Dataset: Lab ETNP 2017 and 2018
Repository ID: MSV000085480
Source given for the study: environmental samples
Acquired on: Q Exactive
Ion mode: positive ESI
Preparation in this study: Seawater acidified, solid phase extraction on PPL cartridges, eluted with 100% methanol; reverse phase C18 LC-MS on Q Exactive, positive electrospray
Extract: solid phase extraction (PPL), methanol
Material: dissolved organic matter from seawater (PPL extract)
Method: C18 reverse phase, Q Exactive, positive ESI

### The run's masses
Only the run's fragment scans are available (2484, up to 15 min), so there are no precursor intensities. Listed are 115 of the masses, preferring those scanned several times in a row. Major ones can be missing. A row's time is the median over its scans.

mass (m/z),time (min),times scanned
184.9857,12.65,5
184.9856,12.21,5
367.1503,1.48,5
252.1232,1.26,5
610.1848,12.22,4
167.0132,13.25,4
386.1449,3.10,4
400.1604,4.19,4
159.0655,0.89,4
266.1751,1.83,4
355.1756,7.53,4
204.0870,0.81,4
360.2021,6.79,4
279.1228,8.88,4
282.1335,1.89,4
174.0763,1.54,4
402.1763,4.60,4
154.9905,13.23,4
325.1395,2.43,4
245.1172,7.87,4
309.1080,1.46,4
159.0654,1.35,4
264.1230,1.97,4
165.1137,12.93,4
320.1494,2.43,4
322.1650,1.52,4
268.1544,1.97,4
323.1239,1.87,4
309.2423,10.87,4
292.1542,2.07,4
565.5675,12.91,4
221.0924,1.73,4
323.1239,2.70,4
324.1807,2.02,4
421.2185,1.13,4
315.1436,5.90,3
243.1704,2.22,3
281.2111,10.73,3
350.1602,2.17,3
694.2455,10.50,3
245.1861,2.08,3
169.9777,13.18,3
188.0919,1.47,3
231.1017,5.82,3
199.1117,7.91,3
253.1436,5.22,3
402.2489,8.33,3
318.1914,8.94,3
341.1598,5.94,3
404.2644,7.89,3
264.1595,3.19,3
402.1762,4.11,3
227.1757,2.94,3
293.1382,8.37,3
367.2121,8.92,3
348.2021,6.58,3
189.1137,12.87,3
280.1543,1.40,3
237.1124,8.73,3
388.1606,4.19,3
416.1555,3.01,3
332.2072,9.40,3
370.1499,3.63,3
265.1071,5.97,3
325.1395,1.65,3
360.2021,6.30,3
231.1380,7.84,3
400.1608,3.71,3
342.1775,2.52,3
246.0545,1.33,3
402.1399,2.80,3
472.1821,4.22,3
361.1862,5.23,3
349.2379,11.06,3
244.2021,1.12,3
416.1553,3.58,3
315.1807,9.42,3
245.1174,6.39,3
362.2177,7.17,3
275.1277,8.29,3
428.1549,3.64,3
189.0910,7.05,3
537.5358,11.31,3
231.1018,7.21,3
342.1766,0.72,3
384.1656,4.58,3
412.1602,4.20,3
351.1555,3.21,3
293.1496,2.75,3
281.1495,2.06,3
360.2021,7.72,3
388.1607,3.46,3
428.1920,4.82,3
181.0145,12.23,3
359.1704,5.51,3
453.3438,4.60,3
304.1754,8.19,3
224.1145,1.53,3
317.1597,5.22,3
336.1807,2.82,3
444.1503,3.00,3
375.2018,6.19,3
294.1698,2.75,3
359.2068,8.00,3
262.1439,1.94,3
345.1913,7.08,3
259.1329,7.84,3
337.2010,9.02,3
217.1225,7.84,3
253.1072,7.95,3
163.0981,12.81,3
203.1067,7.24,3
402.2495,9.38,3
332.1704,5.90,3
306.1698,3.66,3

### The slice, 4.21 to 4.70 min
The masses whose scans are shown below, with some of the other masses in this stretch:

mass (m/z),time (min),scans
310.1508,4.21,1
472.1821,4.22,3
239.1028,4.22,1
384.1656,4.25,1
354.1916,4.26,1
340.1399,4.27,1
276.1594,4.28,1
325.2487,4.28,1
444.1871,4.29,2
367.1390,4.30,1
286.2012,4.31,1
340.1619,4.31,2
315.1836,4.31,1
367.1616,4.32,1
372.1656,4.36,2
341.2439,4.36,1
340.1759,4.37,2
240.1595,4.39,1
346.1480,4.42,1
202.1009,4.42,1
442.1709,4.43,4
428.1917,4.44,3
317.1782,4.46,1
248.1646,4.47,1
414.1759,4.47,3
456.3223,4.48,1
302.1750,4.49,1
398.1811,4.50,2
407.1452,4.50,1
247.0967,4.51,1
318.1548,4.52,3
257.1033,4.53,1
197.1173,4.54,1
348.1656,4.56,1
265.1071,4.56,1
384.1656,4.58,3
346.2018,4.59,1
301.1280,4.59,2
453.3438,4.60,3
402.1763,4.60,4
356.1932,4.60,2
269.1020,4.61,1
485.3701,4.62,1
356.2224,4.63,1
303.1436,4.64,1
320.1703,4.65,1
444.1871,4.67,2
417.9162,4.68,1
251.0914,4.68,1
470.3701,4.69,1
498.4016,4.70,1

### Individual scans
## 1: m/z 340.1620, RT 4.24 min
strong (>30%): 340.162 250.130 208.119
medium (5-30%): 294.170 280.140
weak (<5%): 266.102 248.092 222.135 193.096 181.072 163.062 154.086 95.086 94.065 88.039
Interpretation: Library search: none. Formula: undetermined. Neutral losses: C2H4O2 to 280.140, C5H8O4 to 208.119. Fragments with one fitting formula: 94.065 C6H8N+.

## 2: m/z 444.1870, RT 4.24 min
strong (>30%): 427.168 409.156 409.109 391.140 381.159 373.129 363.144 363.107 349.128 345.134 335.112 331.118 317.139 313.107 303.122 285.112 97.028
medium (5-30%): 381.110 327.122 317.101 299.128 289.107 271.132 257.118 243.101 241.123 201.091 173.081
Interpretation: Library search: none. Formula: undetermined. Fragments with one fitting formula: 97.028 C5H5O2+.

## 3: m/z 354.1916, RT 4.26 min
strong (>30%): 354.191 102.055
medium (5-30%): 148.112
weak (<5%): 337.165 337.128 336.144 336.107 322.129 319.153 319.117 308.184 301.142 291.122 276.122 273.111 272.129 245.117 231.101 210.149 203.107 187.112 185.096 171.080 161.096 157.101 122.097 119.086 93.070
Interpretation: Peaks explained: 210.149 C12H20NO2+, 148.112 C10H14N+, 102.055 C4H8NO2+. Tentative composition C18H28NO6+.

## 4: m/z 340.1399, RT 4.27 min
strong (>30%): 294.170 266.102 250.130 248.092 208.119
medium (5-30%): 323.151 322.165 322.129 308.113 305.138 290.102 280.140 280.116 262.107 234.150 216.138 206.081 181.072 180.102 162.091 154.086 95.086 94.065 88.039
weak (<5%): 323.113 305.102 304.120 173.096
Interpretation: Ion C16H22NO7+, likely [M+H]+ of C16H21NO7; structure open.

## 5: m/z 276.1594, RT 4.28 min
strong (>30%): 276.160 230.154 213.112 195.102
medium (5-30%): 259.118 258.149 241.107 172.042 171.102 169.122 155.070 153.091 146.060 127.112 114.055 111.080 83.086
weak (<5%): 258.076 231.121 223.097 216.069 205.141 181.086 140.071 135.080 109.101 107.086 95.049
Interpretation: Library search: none. Formula: undetermined. Neutral losses: H2O to 258.149, CH2O2 to 230.154. Fragments with one fitting formula: 169.122 C10H17O2+, 155.070 C8H11O3+, 153.091 C9H13O2+, 111.080 C7H11O+, 83.086 C6H11+.

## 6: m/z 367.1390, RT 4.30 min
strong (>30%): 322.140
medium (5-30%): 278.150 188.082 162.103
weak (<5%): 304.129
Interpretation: Composition C18H23O8+; not identified further. This scan alone may not settle the call.

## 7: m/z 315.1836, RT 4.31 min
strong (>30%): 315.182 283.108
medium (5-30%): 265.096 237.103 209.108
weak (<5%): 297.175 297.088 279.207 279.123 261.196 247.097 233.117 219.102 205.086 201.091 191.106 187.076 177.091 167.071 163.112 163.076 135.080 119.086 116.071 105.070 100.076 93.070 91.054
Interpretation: Likely calcium adduct ion: CaC13H29N3O3+.

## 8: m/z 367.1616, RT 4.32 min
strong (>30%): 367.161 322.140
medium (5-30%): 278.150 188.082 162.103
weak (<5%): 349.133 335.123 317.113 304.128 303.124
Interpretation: Tentative composition C16H23N4O6+.

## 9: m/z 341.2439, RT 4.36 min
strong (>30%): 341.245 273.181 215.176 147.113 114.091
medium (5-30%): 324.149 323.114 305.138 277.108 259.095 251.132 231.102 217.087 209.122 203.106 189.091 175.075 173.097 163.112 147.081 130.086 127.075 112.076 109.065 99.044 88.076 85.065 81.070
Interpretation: Assigned ions: 273.181 C13H25N2O4+, 147.113 C6H15N2O2+. Ion C18H33N2O4+, likely [M+H]+ of C18H32N2O4; structure open.

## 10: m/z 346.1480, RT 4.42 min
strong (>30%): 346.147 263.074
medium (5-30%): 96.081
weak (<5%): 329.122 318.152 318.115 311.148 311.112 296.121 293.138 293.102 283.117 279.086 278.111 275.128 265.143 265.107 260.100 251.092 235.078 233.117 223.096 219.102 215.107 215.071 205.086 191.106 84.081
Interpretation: Likely metal adduct ion.

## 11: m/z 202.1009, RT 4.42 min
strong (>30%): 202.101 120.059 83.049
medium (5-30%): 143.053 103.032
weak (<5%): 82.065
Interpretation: Ion C8H16N3OS+, likely [M+H]+ of C8H15N3OS; structure open.

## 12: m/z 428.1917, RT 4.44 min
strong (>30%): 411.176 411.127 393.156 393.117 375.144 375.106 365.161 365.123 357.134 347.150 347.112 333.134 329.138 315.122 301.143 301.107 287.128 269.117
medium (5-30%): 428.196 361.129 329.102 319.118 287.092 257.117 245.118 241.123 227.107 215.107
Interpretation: Ion C20H30NO9+, likely [M+NH4]+ of C20H26O9; structure open.

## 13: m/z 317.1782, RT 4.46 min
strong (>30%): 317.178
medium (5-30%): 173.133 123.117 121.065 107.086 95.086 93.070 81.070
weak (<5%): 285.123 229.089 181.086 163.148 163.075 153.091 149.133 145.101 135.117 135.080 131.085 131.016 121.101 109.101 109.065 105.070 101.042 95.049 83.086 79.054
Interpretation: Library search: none. Tentative formulas, best first: C16H29O4S+ 0.37. Fragments with one fitting formula: 173.133 C13H17+, 123.117 C9H15+, 95.086 C7H11+, 93.070 C7H9+, 81.070 C6H9+.

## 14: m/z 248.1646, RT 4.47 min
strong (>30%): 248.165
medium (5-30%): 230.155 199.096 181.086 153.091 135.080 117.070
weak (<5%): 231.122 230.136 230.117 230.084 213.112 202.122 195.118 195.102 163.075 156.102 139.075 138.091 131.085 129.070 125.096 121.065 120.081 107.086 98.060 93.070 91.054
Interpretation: Peaks explained: 153.091 C9H13O2+, 117.070 C9H9+. Ion C15H22NO2+, likely [M+H]+ of C15H21NO2; structure open.

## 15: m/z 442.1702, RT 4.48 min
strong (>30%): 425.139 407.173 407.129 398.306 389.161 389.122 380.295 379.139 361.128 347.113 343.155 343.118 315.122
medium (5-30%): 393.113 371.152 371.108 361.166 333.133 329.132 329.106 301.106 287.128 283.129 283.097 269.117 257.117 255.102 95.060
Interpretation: Tentative composition C20H28NO10+. This scan alone may not settle the call.

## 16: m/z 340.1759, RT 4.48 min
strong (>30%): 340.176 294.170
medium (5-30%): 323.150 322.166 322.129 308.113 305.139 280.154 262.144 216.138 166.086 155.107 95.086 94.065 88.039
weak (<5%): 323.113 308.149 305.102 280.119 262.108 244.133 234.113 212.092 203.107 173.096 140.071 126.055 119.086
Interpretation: Ion C17H26NO6+, likely [M+H]+ of C17H25NO6; structure open.

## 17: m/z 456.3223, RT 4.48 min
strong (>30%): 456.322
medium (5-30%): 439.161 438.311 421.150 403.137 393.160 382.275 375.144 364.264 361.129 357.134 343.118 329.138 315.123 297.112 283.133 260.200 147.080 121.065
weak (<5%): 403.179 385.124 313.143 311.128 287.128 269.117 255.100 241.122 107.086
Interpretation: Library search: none. Formula: undetermined. Neutral losses: H2O to 438.311. Fragments with one fitting formula: 121.065 C8H9O+, 107.086 C8H11+.

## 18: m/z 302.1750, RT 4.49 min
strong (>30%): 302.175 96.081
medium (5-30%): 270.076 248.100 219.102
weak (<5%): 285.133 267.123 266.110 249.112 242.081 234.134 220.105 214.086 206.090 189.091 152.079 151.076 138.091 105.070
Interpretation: Tentative composition C18H24NO3+.

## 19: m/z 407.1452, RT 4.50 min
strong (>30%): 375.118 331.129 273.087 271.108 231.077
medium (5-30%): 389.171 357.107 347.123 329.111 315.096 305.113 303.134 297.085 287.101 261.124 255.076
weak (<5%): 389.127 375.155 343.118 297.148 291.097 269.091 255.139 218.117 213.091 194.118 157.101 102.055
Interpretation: Assigned product ions: 331.129 C17H19N2O5+, 231.077 C12H11N2O3+. Tentative composition C19H23N2O8+.

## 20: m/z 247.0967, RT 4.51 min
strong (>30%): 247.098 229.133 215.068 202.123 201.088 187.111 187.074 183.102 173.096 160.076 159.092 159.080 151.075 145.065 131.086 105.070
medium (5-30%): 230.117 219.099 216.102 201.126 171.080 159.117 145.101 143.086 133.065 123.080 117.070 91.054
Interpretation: Composition C14H15O4+; not identified further.

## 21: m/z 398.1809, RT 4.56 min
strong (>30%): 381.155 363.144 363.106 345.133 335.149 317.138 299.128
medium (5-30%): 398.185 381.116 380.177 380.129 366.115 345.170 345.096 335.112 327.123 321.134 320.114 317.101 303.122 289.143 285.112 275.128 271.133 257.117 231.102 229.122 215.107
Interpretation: Ion C19H28NO8+, likely [M+NH4]+ of C19H24O8; structure open.

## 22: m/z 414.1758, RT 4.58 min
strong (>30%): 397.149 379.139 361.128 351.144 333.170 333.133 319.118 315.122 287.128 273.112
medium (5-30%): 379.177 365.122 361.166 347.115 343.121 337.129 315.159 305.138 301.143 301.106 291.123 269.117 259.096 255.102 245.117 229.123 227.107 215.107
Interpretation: Peaks explained: 379.139 C19H23O8+, 361.128 C19H21O7+, 333.133 C18H21O6+. Ion C19H28NO9+, likely [M+NH4]+ of C19H24O9; structure open.

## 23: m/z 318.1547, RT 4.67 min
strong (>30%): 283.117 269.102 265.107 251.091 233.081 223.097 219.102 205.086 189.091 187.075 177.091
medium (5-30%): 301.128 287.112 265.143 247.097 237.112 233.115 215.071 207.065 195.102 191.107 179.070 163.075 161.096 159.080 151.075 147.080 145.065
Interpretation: Fragment formulas: 251.091 C13H15O5+, 233.081 C13H13O4+, 205.086 C12H13O3+, 189.091 C12H13O2+. Ion C14H24NO7+, likely [M+NH4]+ of C14H20O7; structure open.

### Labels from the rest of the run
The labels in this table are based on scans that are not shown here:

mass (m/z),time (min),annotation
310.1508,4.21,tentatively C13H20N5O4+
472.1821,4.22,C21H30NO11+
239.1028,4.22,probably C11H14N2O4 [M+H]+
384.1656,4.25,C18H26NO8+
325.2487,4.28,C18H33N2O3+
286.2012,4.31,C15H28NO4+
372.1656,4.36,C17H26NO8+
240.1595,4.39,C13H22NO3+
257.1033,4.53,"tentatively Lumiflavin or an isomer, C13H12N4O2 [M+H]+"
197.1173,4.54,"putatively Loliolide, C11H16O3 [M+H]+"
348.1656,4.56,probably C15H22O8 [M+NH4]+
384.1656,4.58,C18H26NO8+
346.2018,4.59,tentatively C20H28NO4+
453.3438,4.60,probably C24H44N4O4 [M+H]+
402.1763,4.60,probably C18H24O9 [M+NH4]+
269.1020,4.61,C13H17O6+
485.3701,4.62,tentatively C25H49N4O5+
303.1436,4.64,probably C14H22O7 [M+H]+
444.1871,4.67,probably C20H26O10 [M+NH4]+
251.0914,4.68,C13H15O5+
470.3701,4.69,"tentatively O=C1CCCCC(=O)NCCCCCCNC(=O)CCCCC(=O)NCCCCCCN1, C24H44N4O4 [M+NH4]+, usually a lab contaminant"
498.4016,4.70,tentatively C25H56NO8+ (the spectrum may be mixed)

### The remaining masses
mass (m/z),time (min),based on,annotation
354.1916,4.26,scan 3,tentatively C18H28NO6+
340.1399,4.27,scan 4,probably C16H21NO7 [M+H]+
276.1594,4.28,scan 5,unassigned
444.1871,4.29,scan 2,unassigned
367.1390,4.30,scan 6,probably C18H23O8+
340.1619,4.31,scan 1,unassigned
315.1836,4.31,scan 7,probably a calcium adduct ion
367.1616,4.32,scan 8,tentatively C16H23N4O6+
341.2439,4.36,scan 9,probably C18H32N2O4 [M+H]+
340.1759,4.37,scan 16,probably C17H25NO6 [M+H]+
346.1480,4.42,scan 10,probably a metal adduct ion
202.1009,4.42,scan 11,probably C8H15N3OS [M+H]+
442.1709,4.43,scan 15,tentatively C20H28NO10+
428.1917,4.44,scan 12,probably C20H26O9 [M+NH4]+
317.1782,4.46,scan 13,unassigned
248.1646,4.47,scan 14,probably C15H21NO2 [M+H]+
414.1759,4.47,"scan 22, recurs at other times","probably C19H24O9 [M+NH4]+ (perhaps background, or a peak's tail)"
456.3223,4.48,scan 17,unassigned
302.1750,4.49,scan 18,tentatively C18H24NO3+
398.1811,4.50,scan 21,probably C19H24O8 [M+NH4]+
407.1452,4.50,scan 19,tentatively C19H23N2O8+
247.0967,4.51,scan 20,C14H15O4+
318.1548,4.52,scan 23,probably C14H20O7 [M+NH4]+
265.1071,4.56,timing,probably [M+H-2H2O]+ of the molecule that gives 318.1548 (C14H20O7)
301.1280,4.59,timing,probably [M+H]+ of the molecule that gives 318.1548 (C14H20O7)
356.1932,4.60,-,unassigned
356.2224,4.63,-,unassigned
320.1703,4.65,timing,probably [M+NH4]+ of the molecule that gives 303.1436 (C14H22O7)
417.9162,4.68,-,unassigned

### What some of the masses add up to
- At 4.52 min, 3 masses probably come from one molecule, C14H20O7: 318.1548 [M+NH4]+, 301.1280 [M+H]+ and 265.1071 [M+H-2H2O]+.
- At 4.64 min, 2 masses probably come from one molecule, C14H22O7: 303.1436 [M+H]+ and 320.1703 [M+NH4]+.